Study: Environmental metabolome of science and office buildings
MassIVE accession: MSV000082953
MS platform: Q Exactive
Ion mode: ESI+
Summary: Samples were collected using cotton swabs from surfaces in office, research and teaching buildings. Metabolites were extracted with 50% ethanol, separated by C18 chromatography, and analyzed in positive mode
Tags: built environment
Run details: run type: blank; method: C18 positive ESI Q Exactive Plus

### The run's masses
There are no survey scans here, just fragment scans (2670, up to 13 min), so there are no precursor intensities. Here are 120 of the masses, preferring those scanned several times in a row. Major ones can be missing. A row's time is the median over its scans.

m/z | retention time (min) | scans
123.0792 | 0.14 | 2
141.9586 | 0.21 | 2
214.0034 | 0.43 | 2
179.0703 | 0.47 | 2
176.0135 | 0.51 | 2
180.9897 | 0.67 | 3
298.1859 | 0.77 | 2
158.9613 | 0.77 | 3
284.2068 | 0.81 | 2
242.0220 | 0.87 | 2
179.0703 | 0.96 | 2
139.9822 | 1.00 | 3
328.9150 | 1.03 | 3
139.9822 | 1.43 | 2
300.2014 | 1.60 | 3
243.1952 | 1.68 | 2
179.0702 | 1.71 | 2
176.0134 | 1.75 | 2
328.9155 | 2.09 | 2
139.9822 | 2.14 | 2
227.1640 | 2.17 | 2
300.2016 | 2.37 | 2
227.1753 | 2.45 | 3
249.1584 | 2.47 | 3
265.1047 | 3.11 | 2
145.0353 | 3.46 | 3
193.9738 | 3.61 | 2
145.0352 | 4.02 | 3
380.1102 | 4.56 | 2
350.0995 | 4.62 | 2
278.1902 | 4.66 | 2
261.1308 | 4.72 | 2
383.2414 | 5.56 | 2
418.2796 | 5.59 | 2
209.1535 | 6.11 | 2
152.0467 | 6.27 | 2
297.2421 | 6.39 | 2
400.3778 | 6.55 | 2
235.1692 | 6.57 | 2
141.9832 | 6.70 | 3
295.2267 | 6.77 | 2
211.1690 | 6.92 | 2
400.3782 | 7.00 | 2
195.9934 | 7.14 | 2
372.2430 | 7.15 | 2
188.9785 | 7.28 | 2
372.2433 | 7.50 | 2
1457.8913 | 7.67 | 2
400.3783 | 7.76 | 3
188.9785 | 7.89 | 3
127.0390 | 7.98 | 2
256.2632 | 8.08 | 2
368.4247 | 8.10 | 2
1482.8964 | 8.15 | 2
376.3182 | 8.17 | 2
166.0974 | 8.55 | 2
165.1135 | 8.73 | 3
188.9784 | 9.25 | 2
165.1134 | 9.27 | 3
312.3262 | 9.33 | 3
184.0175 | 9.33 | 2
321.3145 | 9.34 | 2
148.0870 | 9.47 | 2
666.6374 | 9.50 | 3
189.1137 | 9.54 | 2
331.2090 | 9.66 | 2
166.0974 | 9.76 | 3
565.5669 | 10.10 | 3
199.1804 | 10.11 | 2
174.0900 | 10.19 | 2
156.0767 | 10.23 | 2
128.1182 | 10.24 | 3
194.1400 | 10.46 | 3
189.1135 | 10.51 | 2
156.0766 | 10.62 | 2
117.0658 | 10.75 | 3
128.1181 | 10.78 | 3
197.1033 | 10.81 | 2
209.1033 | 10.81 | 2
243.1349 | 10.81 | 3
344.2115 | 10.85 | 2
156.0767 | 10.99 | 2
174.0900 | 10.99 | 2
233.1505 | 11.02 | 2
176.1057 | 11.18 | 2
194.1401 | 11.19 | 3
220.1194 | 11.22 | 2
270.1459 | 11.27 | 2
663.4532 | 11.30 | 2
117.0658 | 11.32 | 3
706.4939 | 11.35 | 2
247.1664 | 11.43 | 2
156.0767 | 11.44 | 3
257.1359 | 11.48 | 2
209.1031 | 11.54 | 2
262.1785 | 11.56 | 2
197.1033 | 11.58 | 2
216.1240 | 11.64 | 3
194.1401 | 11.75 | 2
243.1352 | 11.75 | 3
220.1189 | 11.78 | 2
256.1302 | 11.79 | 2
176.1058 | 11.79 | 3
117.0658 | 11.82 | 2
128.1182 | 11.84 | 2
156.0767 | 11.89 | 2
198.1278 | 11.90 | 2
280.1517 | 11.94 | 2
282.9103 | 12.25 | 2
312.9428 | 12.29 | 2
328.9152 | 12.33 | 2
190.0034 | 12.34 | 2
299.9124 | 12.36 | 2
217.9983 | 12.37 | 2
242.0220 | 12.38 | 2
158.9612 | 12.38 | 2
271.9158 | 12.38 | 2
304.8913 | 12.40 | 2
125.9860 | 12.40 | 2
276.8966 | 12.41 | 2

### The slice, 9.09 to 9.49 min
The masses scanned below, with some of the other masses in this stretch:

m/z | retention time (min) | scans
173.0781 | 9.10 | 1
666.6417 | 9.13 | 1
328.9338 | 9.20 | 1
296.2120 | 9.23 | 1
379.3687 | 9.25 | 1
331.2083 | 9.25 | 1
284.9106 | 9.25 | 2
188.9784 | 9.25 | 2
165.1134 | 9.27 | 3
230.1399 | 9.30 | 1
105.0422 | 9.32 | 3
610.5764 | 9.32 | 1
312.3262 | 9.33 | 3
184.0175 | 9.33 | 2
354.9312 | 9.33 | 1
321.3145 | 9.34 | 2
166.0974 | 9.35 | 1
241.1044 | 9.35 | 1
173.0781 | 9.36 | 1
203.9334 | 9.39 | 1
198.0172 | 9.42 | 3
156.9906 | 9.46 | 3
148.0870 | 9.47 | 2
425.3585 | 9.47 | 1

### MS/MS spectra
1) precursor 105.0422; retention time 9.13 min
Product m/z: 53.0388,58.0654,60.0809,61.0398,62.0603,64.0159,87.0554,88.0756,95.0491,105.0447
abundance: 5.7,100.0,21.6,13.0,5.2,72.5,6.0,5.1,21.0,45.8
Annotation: Small ions: 53.0388 C4H5+. No formula scored well. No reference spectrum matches.

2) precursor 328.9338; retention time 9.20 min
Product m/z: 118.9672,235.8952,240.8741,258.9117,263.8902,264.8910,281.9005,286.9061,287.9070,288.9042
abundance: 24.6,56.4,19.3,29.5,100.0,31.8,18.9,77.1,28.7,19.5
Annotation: Likely inorganic or metal-containing ion.

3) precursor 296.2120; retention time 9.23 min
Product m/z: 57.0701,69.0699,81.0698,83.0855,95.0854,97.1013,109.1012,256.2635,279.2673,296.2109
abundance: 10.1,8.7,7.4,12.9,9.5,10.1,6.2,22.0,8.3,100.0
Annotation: Small ions: 109.1012 C8H13+, 97.1013 C7H13+, 95.0854 C7H11+, 83.0855 C6H11+, 81.0698 C6H9+, 69.0699 C5H9+, 57.0701 C4H9+. No formula scored well. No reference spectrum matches.

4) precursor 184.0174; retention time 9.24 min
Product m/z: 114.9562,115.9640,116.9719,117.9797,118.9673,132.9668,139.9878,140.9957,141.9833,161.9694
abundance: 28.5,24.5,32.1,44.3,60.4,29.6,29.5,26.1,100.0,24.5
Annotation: Likely inorganic or metal-containing ion.

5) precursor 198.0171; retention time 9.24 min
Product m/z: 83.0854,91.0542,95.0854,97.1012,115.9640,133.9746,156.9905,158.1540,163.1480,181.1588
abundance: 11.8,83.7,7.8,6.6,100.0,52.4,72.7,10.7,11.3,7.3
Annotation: No formula scored well. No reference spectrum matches.

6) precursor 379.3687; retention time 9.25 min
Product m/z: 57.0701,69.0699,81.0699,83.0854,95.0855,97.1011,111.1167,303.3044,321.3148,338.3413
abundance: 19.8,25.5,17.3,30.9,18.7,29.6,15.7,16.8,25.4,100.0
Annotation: Small ions: 111.1167 C8H15+, 97.1011 C7H13+, 95.0855 C7H11+, 83.0854 C6H11+, 81.0699 C6H9+, 69.0699 C5H9+, 57.0701 C4H9+. Tentative formulas, best first: C24H47N2O+ 0.35. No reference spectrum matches.

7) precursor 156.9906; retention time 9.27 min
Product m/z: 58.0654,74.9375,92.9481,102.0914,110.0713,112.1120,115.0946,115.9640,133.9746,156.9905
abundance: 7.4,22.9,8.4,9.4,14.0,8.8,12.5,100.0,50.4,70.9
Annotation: Likely inorganic or metal-containing ion. A better scan would help confirm this.

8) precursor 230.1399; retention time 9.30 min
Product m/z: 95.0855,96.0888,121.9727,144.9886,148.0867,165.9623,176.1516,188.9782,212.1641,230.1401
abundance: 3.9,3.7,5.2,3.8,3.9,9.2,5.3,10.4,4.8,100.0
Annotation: Ion formula C12H16N5+; adduct and structure open. A better scan would help confirm this.

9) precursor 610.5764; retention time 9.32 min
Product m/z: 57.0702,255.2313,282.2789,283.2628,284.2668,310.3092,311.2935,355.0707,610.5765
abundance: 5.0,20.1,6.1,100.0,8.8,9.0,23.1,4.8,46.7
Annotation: Ion formula C38H76NO4+; adduct and structure open.
Peak assignments: 610.5765 = precursor; 311.2935 = C20H39O2+; 283.2628 = C18H35O2+; 282.2789 = C18H36NO+; 255.2313 = C16H31O2+; 57.0702 = C4H9+

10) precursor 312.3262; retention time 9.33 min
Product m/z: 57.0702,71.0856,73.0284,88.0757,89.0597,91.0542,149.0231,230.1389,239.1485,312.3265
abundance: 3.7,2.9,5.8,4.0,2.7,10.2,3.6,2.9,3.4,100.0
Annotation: Ion formula C20H42NO+; adduct and structure open. Possibly formed in the source.

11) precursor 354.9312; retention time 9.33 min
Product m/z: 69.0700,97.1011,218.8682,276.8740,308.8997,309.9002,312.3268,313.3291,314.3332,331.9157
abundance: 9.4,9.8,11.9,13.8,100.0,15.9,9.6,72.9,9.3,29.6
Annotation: Likely inorganic or metal-containing ion. A better scan would help confirm this.

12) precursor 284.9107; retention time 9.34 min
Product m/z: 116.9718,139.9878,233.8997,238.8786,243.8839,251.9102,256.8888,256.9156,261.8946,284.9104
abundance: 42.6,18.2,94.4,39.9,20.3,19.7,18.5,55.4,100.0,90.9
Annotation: Likely inorganic or metal-containing ion.

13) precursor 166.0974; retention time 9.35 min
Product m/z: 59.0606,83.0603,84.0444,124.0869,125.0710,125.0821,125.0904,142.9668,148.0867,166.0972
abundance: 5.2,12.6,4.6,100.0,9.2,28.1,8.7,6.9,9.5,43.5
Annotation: C8H12N3O+; most likely C8H11N3O as [M+H]+. No structure assigned.
Peak assignments: 166.0972 = precursor; 148.0867 = C8H10N3+ loss of H2O; 125.0710 = C6H9N2O+ loss of C2H3N; 124.0869 = C6H10N3+ loss of C2H2O; 84.0444 = C4H6NO+ loss of C4H6N2; 83.0603 = C4H7N2+ loss of C4H5NO; 59.0606 = C2H7N2+
Ranked candidates for C8H11N3O [M+H]+: N-(2,5-dimethylpyrimidin-4-yl)acetamide, CC(=O)Nc1nc(C)ncc1C (in silico), p=0.09; CC(=O)Nc1cnc(C)nc1C (in silico), p=0.04; CC(=O)Nc1nc(C)cnc1C (in silico), p=0.04; something else, p=0.83

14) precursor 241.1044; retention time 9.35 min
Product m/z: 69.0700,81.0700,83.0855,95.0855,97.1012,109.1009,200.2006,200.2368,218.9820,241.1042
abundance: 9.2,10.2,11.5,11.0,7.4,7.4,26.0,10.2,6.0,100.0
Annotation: C10H18NaO5+; most likely C10H18O5 as [M+Na]+. No structure assigned.
Peak assignments: 241.1042 = precursor; 109.1009 = C8H13+; 97.1012 = C7H13+; 95.0855 = C7H11+; 83.0855 = C6H11+; 81.0700 = C6H9+; 69.0700 = C5H9+

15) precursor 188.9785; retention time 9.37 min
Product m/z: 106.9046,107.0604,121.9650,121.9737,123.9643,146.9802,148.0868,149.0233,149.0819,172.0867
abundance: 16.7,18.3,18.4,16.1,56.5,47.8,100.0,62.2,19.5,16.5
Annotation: No formula scored well. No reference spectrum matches.

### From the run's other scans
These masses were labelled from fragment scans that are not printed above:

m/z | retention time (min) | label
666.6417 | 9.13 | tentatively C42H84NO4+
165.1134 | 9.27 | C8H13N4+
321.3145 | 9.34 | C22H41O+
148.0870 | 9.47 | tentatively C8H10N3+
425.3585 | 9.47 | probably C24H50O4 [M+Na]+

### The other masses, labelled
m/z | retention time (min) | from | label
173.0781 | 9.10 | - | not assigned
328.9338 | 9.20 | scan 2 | probably an inorganic or metal-containing ion
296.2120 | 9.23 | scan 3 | not assigned
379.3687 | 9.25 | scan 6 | not assigned
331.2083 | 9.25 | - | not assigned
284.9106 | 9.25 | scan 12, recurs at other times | probably an inorganic or metal-containing ion (perhaps background, or a peak's tail)
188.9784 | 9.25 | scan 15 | not assigned
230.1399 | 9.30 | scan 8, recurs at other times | probably C12H16N5+ (perhaps background, or a peak's tail)
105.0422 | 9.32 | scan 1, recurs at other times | not assigned (perhaps background, or a peak's tail)
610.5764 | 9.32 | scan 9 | C38H76NO4+
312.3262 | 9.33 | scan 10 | probably C20H42NO+
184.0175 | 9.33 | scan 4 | probably an inorganic or metal-containing ion
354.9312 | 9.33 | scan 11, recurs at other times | probably an inorganic or metal-containing ion (perhaps background, or a peak's tail)
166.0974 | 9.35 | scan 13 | probably C8H11N3O [M+H]+
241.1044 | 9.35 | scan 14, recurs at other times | probably C10H18O5 [M+Na]+ (perhaps background, or a peak's tail)
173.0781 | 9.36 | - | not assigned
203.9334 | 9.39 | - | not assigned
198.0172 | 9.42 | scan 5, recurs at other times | not assigned (perhaps background, or a peak's tail)
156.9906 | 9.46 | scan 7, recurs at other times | probably an inorganic or metal-containing ion (perhaps background, or a peak's tail)